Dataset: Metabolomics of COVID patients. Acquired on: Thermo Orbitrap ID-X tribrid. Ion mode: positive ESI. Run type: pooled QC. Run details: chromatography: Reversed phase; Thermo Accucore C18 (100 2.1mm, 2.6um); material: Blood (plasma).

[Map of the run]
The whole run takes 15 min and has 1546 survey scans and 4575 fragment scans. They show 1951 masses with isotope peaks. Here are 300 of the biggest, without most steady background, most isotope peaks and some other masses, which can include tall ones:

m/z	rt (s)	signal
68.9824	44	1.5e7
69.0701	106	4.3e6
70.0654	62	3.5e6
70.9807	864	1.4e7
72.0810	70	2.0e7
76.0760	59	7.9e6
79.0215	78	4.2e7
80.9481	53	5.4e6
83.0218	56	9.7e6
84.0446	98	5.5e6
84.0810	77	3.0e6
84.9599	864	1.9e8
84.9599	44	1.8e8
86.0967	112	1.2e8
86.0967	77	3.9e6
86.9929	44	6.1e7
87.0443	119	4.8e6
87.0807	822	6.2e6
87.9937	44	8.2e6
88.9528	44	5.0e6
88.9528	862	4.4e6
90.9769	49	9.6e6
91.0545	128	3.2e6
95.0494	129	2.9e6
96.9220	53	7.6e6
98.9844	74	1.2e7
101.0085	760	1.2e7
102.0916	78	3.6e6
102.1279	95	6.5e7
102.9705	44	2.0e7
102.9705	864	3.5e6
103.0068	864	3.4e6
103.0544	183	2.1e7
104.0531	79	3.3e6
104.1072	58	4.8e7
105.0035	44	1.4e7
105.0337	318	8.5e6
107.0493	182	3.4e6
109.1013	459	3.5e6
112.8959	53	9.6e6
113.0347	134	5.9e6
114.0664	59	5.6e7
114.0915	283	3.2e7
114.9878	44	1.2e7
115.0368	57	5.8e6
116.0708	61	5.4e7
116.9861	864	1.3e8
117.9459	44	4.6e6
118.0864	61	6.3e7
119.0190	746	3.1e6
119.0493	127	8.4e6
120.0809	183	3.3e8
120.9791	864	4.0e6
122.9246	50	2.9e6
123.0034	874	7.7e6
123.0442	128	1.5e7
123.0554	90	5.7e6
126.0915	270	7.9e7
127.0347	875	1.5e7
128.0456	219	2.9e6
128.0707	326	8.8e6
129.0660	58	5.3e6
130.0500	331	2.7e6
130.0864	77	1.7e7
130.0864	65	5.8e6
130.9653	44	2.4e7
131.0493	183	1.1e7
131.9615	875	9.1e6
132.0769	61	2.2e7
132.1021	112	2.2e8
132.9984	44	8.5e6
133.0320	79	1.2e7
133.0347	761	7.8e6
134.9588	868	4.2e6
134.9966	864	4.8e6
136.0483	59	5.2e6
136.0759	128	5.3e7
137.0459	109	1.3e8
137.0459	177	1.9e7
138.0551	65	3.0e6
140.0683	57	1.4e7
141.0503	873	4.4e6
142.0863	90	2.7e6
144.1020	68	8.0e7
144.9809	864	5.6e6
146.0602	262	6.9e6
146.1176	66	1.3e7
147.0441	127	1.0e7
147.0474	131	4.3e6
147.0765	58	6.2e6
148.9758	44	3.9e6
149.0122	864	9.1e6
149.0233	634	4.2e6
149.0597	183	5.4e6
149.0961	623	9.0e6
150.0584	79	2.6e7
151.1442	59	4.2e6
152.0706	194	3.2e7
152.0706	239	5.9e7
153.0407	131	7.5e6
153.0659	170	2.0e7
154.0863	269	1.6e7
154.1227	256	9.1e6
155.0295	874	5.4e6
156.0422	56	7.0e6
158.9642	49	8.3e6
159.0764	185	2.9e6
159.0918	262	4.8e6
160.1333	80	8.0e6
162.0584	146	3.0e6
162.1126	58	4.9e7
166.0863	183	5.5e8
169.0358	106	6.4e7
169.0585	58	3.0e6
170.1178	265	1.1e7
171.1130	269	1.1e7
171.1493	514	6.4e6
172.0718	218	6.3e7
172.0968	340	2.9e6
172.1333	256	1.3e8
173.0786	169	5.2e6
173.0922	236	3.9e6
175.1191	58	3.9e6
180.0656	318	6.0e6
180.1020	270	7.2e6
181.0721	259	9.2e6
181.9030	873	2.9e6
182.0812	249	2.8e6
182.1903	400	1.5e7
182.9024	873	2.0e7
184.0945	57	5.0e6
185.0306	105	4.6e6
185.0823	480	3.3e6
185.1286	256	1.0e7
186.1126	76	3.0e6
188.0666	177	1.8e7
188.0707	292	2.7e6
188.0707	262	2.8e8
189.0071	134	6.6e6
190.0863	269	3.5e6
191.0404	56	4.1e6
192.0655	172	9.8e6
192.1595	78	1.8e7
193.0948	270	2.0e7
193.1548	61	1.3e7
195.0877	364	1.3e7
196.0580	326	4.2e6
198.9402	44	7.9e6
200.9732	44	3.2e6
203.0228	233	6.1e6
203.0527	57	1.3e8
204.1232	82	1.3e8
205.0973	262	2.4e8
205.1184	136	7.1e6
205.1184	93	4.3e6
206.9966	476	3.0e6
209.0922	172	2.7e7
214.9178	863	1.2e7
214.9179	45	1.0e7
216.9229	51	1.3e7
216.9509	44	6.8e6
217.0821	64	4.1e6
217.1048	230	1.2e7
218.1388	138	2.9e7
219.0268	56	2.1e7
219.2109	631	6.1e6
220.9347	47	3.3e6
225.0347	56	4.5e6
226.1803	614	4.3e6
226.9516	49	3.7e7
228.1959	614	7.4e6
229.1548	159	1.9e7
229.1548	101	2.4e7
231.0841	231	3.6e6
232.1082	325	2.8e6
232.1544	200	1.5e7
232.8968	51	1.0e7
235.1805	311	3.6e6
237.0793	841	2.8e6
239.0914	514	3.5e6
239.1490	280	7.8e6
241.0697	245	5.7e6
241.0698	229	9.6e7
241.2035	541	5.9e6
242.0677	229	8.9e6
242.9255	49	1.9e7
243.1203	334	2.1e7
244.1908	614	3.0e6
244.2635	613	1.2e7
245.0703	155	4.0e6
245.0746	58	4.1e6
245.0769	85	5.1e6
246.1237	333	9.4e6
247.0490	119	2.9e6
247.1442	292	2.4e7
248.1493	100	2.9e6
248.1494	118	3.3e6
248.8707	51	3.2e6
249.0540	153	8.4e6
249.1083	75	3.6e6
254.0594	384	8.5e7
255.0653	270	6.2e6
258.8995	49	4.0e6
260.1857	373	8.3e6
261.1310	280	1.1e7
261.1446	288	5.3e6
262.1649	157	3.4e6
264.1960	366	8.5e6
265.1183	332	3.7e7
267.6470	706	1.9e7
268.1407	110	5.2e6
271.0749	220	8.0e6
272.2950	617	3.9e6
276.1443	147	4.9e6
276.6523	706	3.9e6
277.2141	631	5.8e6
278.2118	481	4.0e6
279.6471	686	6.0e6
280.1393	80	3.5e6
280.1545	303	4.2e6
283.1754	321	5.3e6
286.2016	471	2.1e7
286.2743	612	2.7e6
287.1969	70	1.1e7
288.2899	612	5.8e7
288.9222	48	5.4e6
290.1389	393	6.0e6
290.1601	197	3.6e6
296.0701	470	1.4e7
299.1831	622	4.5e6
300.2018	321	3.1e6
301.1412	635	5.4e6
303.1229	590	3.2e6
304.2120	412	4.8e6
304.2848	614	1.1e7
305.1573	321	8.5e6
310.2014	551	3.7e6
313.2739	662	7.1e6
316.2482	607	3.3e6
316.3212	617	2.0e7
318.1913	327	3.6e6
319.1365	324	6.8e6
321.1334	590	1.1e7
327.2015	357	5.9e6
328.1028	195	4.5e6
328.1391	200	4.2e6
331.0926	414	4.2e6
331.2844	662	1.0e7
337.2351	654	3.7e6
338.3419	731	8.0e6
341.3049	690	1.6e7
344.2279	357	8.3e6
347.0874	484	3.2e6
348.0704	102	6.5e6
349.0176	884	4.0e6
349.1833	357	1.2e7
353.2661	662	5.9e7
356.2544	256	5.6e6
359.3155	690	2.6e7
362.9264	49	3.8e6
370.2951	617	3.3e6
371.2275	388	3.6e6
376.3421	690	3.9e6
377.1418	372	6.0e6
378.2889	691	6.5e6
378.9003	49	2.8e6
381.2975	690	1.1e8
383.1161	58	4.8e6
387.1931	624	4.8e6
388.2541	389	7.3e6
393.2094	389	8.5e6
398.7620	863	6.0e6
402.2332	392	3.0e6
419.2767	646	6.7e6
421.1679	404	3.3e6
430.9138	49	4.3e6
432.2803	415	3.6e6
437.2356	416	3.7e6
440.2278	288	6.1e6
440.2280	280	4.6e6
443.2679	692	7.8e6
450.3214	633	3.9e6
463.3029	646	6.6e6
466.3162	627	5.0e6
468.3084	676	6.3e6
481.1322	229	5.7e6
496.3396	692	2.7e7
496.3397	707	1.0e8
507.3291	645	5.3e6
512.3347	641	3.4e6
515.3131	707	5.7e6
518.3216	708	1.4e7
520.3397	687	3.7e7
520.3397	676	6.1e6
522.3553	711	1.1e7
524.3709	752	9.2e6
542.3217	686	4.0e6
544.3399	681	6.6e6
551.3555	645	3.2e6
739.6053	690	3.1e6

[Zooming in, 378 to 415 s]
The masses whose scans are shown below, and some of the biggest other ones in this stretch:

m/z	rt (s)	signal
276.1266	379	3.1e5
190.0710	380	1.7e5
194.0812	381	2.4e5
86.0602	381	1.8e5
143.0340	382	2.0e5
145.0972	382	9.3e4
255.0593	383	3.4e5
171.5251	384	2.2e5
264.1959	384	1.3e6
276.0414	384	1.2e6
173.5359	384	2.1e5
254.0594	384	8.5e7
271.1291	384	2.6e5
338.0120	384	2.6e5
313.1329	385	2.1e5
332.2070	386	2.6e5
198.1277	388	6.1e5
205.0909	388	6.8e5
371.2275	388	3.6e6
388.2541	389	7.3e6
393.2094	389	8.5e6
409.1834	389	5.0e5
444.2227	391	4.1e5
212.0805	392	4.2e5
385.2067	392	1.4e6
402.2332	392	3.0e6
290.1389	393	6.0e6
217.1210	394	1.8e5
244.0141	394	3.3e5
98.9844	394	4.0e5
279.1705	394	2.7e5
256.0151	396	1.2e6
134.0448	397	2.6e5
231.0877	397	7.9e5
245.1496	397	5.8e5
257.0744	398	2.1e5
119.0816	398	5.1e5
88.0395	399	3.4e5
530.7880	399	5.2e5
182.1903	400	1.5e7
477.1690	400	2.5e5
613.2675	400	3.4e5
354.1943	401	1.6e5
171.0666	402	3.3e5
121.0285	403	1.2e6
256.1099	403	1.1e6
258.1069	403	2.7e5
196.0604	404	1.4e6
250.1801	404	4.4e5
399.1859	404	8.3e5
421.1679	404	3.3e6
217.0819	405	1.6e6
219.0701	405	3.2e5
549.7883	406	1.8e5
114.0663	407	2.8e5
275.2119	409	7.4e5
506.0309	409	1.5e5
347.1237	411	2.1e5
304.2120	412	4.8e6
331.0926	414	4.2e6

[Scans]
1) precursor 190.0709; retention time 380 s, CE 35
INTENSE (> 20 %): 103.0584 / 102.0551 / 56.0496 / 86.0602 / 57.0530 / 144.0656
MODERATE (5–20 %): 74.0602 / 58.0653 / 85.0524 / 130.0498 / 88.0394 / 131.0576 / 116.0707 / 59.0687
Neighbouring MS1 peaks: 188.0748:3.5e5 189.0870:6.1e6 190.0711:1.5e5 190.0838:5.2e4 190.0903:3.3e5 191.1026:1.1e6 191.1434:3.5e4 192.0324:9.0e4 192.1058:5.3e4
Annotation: Ion formula C7H12NO5+; adduct and structure open. Estimated probability 0.99. The spectrum may be mixed.
Annotated peaks: 56.0496: C3H6N+; 58.0653: C3H8N+; 74.0602: C3H8NO+; 86.0602: C4H8NO+; 88.0394: C3H6NO2+; 102.0551: C4H8NO2+ (loss of C3H4O3); 116.0707: C5H10NO2+ (loss of C2H2O3); 130.0498: C5H8NO3+ (loss of C2H4O2); 144.0656: C6H10NO3+ (loss of CH2O2)

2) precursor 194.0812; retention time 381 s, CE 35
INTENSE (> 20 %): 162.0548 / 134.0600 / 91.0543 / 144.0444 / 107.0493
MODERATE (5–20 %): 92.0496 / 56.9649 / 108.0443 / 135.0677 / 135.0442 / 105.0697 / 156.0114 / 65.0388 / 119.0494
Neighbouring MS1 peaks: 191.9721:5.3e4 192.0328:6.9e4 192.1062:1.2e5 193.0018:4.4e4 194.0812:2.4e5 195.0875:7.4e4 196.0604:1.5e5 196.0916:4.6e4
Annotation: Precursor loses CH4O to 162.0548, C2H4O2 to 134.0600. Small ions: 108.0443 C6H6NO+, 107.0493 C7H7O+, 105.0697 C8H9+, 92.0496 C6H6N+, 91.0543 C7H7+, 65.0388 C5H5+. Commonly read as 91.0543 (benzyl or tropylium), though other structures fit. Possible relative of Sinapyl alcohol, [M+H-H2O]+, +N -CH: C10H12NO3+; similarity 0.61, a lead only.

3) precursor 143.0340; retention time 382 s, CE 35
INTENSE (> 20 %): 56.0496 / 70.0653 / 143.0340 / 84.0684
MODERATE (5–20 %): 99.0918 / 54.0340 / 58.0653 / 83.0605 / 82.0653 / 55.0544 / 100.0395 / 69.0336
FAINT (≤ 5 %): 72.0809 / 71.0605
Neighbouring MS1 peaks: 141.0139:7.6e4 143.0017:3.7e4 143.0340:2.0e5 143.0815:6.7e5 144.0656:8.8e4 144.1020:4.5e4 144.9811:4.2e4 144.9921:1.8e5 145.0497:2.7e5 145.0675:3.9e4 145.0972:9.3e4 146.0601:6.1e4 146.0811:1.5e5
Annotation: Small ions: 69.0336 C4H5O+, 55.0544 C4H7+. The spectrum may be mixed.

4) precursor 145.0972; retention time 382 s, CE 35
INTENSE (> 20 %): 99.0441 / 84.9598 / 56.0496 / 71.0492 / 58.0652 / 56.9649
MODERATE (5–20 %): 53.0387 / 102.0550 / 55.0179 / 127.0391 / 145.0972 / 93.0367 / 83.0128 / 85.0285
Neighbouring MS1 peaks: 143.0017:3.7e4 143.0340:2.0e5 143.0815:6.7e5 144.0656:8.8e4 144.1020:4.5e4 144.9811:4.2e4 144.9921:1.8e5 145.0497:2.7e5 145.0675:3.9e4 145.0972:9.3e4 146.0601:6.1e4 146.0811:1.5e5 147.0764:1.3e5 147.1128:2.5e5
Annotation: Ion formula C6H13N2O2+; adduct and structure open. Estimated probability 1.00.
Annotated peaks: 53.0387: C4H5+ (loss of C2H8N2O2); 55.0179: C3H3O+ (loss of C3H10N2O); 56.0496: C3H6N+ (loss of C3H7NO2); 58.0652: C3H8N+ (loss of C3H5NO2); 71.0492: C4H7O+ (loss of C2H6N2O); 85.0285: C4H5O2+ (loss of C2H8N2); 99.0441: C5H7O2+ (loss of CH6N2); 102.0550: C4H8NO2+ (loss of C2H5N); 145.0972: C6H13N2O2+ precursor

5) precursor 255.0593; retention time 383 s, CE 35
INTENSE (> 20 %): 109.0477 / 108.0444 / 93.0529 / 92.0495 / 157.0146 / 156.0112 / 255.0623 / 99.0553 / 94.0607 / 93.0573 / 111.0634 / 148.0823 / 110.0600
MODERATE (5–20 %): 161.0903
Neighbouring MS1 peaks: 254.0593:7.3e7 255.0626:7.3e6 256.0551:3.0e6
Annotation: Small ions: 110.0600 C6H8NO+, 108.0444 C6H6NO+, 99.0553 C4H7N2O+, 92.0495 C6H6N+. The spectrum may be mixed.

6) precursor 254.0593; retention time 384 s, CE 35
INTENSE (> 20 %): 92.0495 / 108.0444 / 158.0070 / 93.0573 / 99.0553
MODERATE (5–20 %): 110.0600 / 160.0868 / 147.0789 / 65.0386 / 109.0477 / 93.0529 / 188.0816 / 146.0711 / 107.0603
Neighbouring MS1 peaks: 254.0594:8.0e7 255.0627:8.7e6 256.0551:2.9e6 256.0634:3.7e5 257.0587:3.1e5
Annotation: C10H12N3O3S+; most likely C10H11N3O3S as [M+H]+. No structure assigned. Estimated probability 1.00. Likely class: Benzene and substituted derivatives.
Annotated peaks: 65.0386: C5H5+; 92.0495: C6H6N+; 93.0573: C6H7N+•; 99.0553: C4H7N2O+; 107.0603: C6H7N2+; 108.0444: C6H6NO+; 110.0600: C6H8NO+; 146.0711: C8H8N3+; 147.0789: C8H9N3+•; 160.0868: C9H10N3+ (loss of CH2O3S); 188.0816: C10H10N3O+ (loss of H2O2S)

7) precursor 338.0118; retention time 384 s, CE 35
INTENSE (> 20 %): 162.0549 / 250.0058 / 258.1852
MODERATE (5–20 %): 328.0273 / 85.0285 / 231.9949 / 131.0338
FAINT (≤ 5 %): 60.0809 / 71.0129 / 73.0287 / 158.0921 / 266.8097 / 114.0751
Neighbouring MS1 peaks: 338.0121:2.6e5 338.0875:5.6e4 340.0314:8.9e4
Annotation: Small ions: 131.0338 C5H7O4+, 85.0285 C4H5O2+. Commonly read as 85.0285 (the acylcarnitine marker), though other structures fit.

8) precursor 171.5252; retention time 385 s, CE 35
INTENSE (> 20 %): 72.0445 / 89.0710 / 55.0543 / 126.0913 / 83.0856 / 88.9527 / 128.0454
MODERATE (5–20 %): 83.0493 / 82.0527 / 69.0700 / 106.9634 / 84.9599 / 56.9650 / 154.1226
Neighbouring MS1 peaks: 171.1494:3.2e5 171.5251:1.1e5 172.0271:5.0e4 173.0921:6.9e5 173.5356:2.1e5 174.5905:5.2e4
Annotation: Unknown. The spectrum may be mixed.

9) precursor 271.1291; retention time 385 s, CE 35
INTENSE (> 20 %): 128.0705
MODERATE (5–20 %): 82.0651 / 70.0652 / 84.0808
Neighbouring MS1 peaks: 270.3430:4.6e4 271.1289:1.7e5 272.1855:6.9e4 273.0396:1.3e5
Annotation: Best ion formula, uncertain: C12H19N2O5+. Estimated probability 0.76. Likely class: Carboxylic acids and derivatives.
Annotated peaks: 70.0652: C4H8N+; 82.0651: C5H8N+; 84.0808: C5H10N+; 128.0705: C6H10NO2+

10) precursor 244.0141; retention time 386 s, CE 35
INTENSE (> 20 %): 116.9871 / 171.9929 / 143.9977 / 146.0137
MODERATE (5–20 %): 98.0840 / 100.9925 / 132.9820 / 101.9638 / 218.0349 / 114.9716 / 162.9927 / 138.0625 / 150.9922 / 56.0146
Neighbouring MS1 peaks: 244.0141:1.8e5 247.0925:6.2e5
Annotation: Probably not a sample metabolite as such: iron adduct ion, FeC7H12N2O4+. Estimated probability 0.76.

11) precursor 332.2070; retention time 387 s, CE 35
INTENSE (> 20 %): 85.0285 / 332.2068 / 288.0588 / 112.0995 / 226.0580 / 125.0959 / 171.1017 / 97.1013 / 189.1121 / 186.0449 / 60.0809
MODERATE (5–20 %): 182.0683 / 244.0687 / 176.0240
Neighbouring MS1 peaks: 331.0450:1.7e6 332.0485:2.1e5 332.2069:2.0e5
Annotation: Best ion formula, uncertain: C16H30NO6+. Estimated probability 0.89. Likely class: Fatty Acyls. The spectrum may be mixed.
Annotated peaks: 60.0809: C3H10N+; 85.0285: C4H5O2+; 97.1013: C7H13+; 125.0959: C8H13O+; 171.1017: C9H15O3+; 189.1121: C9H17O4+; 332.2068: C16H30NO6+ precursor

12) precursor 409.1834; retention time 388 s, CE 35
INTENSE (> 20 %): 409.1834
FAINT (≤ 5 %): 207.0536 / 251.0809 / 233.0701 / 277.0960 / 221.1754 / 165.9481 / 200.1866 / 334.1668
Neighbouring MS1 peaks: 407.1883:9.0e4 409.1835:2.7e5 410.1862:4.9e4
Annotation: Best ion formula, uncertain: C16H34KO9+. This ion alone may not settle the call.

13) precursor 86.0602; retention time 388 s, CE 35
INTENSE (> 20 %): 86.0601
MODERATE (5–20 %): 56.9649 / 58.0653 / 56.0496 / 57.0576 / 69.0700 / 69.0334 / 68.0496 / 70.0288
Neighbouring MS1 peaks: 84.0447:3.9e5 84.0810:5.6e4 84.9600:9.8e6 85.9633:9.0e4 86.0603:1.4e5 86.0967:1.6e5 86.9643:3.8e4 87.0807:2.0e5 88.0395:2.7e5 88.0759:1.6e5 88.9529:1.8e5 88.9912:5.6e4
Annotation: C4H8NO+; most likely C4H7NO as [M+H]+. No structure assigned. Estimated probability 0.93. The spectrum may be mixed.
Annotated peaks: 56.0496: C3H6N+ (loss of CH2O); 58.0653: C3H8N+ (loss of CO); 68.0496: C4H6N+ (loss of H2O); 69.0334: C4H5O+ (loss of NH3); 70.0288: C3H4NO+ (loss of CH4); 86.0601: C4H8NO+ precursor

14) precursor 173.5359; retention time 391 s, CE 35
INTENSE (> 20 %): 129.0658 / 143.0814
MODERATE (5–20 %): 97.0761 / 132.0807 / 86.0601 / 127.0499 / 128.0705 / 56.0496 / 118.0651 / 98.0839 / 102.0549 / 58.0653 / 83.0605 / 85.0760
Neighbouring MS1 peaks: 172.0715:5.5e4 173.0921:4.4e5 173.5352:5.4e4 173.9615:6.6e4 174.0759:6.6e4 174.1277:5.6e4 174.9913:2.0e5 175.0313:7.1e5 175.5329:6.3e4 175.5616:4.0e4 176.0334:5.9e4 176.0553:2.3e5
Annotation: Not annotated. The spectrum may be mixed.

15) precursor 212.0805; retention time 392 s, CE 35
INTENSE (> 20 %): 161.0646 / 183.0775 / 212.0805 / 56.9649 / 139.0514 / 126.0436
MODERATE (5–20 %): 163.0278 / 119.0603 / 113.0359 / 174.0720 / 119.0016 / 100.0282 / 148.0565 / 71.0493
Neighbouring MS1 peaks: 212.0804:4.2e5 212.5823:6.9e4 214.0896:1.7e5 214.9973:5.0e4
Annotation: Small ions: 119.0603 C7H7N2+, 71.0493 C4H7O+.

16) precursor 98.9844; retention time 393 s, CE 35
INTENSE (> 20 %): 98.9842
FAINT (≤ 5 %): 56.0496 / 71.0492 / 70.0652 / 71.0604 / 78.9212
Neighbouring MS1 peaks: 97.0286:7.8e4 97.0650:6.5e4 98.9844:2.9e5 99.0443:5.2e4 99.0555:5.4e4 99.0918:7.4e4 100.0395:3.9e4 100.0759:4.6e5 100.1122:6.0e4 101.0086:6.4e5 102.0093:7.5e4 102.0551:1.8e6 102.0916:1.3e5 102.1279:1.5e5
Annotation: No annotation.

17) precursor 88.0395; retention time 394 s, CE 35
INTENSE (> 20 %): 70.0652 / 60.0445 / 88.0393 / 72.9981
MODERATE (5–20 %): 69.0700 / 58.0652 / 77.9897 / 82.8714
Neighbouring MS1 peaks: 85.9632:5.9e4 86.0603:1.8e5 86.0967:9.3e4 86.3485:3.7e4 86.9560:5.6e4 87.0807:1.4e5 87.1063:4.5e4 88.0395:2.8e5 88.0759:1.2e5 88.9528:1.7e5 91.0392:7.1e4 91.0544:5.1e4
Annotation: C3H6NO2+; most likely C3H5NO2 as [M+H]+. No structure assigned.

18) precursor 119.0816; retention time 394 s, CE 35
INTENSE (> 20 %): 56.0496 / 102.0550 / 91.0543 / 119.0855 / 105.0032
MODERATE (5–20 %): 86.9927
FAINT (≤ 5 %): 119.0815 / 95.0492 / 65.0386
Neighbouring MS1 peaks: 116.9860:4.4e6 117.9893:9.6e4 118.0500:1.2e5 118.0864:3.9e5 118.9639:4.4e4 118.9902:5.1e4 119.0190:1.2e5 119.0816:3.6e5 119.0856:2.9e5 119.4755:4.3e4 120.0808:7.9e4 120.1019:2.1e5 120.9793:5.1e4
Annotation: C4H11N2O2+; most likely C4H10N2O2 as [M+H]+. No structure assigned. Estimated probability 0.80. Likely class: Carboxylic acids and derivatives. The spectrum may be mixed.
Chance of each structure for C4H10N2O2 [M+H]+: 2,4-Diaminobutyric acid, NCCC(N)C(=O)O, p=47%; N-(2-Aminoethyl)glycine, NCCNCC(=O)O, p=15%; 2,3-diaminobutanoic acid, CC(N)C(N)C(=O)O, p=3%; none of these, p=35%
Annotated peaks: 56.0496: C3H6N+ (loss of CH5NO2); 102.0550: C4H8NO2+ (loss of NH3); 119.0815: C4H11N2O2+ precursor

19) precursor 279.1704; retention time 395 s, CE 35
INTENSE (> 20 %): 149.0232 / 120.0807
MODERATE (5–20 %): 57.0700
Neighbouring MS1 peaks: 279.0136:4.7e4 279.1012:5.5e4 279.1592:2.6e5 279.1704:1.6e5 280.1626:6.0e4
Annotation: Best ion formula, uncertain: C15H23N2O3+. The call may need more than this one scan. Estimated probability 0.72. The spectrum may be mixed.
Annotated peaks: 57.0700: C4H9+; 120.0807: C8H10N+; 149.0232: C8H5O3+

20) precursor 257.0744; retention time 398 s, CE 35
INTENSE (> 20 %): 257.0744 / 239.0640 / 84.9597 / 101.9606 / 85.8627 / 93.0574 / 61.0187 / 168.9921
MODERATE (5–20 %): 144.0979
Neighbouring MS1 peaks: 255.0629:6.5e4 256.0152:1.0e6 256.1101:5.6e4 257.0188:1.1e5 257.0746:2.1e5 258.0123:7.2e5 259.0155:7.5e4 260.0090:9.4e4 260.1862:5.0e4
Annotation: Ion formula C8H14N2NaO6+; adduct and structure open. This ion alone may not settle the call.

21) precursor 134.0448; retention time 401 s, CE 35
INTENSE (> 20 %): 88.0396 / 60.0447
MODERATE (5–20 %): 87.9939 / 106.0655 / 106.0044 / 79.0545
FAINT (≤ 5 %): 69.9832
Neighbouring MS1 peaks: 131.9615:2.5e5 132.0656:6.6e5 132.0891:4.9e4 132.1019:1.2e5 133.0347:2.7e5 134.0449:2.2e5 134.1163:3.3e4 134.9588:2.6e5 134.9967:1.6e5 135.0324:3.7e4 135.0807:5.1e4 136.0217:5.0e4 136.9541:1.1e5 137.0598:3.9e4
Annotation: [M+H]+ of C4H7NO4, probably Iminodiacetic acid, O=C(O)CNCC(=O)O. Estimated probability 0.79. Likely class: Carboxylic acids and derivatives.
Chance of each structure for C4H7NO4 [M+H]+: Iminodiacetic acid, O=C(O)CNCC(=O)O, p=79%; none of these, p=21%
Annotated peaks: 60.0447: C2H6NO+ (loss of C2H2O3); 88.0396: C3H6NO2+ (loss of CH2O2)

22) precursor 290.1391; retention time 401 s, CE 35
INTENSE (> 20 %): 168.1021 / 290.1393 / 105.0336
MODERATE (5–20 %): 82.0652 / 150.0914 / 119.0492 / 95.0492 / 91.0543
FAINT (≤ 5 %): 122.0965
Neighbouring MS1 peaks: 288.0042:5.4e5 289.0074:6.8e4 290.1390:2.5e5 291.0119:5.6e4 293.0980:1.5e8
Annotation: Benzoylecgonine, C16H19NO4, [M+H]+, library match (level 2). SMILES CN1C2CCC1C(C(=O)O)C(OC(=O)c1ccccc1)C2. (Benzenoids / Benzene and substituted derivatives).
Annotated peaks: 82.0652: C5H8N+; 91.0543: C7H7+; 105.0336: C7H5O+ benzoyl; 119.0492: C8H7O+; 122.0965: C8H12N+; 150.0914: C9H12NO+; 168.1021: C9H14NO2+; 290.1393: C16H20NO4+ precursor

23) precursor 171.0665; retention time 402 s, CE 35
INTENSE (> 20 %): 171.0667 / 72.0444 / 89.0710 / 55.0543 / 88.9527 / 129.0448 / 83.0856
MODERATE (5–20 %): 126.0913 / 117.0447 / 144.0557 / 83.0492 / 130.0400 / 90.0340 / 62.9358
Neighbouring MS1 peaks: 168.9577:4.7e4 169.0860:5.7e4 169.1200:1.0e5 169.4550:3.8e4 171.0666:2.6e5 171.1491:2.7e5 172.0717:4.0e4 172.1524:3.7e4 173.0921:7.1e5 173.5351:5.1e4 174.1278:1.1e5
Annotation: Small ions: 144.0557 C8H6N3+, 130.0400 C7H4N3+, 129.0448 C8H5N2+, 117.0447 C7H5N2+, 90.0340 C6H4N+, 83.0856 C6H11+, 83.0492 C5H7O+, 55.0543 C4H7+. The spectrum may be mixed.

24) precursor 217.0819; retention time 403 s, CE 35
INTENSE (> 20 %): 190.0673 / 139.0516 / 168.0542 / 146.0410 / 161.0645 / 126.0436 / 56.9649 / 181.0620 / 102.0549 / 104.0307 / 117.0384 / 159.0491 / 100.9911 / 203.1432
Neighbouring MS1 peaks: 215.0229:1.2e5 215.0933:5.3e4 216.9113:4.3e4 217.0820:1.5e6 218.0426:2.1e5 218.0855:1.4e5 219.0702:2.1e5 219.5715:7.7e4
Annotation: Ion formula C8H13N2O5+; adduct and structure open. This scan alone may not settle the call. Much of the strong signal is not assigned to this ion.

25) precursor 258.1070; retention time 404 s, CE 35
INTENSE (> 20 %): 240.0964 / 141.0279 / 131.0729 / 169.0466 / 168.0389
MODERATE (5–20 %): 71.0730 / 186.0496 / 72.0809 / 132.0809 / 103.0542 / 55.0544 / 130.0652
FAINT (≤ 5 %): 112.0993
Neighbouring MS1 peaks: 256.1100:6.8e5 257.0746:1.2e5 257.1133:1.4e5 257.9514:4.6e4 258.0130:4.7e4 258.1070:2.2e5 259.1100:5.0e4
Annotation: Best ion formula, uncertain: C13H19ClNO2+. The selected precursor is its M+2 isotope peak.

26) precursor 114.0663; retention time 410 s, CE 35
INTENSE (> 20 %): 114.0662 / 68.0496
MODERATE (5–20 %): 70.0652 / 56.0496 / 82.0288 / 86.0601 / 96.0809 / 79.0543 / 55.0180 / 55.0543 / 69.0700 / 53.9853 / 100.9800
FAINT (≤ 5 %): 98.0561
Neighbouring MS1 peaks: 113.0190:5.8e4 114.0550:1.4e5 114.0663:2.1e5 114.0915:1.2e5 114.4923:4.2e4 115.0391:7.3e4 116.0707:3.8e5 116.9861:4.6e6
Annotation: C4H8N3O+; most likely C4H7N3O as [M+H]+. No structure assigned. The spectrum may be mixed.

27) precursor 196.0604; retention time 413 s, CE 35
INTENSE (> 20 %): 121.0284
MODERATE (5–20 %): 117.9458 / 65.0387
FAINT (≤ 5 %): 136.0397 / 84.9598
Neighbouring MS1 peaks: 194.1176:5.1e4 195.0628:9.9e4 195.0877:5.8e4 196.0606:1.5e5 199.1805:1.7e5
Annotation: Ion formula C9H10NO4+; adduct and structure open. Estimated probability 1.00.
Annotated peaks: 65.0387: C5H5+; 121.0284: C7H5O2+ (loss of C2H5NO2); 136.0397: C7H6NO2+ (loss of C2H4O2)

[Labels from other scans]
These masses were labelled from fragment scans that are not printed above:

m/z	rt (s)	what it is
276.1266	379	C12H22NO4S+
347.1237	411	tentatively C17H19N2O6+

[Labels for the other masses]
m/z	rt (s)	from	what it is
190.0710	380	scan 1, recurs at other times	C7H12NO5+ (the spectrum may be mixed) (perhaps background, or a peak's tail)
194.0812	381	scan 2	unknown
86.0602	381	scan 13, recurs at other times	probably C4H7NO [M+H]+ (the spectrum may be mixed) (perhaps background, or a peak's tail)
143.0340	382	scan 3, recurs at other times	unknown (perhaps background, or a peak's tail)
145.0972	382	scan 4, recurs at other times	C6H13N2O2+ (perhaps background, or a peak's tail)
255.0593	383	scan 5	unknown
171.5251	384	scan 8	unknown
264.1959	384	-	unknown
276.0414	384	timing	probably [M+Na]+ of the molecule that gives 254.0594 (C10H11N3O3S)
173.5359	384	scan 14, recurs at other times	unknown (perhaps background, or a peak's tail)
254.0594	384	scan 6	probably C10H11N3O3S [M+H]+
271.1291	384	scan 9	tentatively C12H19N2O5+
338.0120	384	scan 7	unknown
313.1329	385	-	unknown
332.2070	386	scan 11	tentatively C16H30NO6+ (the spectrum may be mixed)
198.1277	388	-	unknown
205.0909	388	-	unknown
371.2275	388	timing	probably [M+H]+ of the molecule that gives 409.1834 (tentatively C16H34O9)
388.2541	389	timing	probably [M+NH4]+ of the molecule that gives 409.1834 (tentatively C16H34O9)
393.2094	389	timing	probably [M+Na]+ of the molecule that gives 409.1834 (tentatively C16H34O9)
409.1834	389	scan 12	tentatively C16H34KO9+, which with 371.2275, 393.2094 and 388.2541 fits [M+K]+ of C16H34O9
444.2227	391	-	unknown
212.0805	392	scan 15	unknown
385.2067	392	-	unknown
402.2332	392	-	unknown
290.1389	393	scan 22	putatively Benzoylecgonine, C16H19NO4 [M+H]+
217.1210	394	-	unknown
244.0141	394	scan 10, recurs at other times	probably an iron adduct ion (perhaps background, or a peak's tail)
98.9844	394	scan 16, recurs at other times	unknown (perhaps background, or a peak's tail)
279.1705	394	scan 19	tentatively C15H23N2O3+ (the spectrum may be mixed)
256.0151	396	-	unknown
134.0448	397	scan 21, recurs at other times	likely Iminodiacetic acid, C4H7NO4 [M+H]+ (perhaps background, or a peak's tail)
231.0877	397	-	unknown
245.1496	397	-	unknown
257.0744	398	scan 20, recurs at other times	probably C8H14N2NaO6+ (perhaps background, or a peak's tail)
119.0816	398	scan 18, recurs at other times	probably C4H10N2O2 [M+H]+ (the spectrum may be mixed) (perhaps background, or a peak's tail)
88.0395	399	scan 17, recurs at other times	probably C3H5NO2 [M+H]+ (perhaps background, or a peak's tail)
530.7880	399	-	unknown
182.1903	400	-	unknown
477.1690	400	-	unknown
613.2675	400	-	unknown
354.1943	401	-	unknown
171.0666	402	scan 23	unknown
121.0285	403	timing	probably an in-source fragment of the molecule that gives 196.0604 (C9H10NO4+)
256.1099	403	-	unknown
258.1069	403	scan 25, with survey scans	probably an isotope peak of 256.1099
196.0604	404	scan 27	C9H10NO4+
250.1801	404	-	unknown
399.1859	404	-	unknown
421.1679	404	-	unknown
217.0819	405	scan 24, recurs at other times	probably C8H13N2O5+ (the spectrum may be mixed) (perhaps background, or a peak's tail)
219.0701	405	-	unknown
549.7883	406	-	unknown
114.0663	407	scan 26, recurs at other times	probably C4H7N3O [M+H]+ (the spectrum may be mixed) (perhaps background, or a peak's tail)
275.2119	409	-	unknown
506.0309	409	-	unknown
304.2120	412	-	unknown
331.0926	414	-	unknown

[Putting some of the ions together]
- At 384 s, 2 masses probably come from one molecule, C10H11N3O3S: 254.0594 [M+H]+ and 276.0414 [M+Na]+.
- At 389 s, 4 masses probably come from one molecule, C16H34O9: 409.1834 [M+K]+, 371.2275 [M+H]+, 393.2094 [M+Na]+ and 388.2541 [M+NH4]+.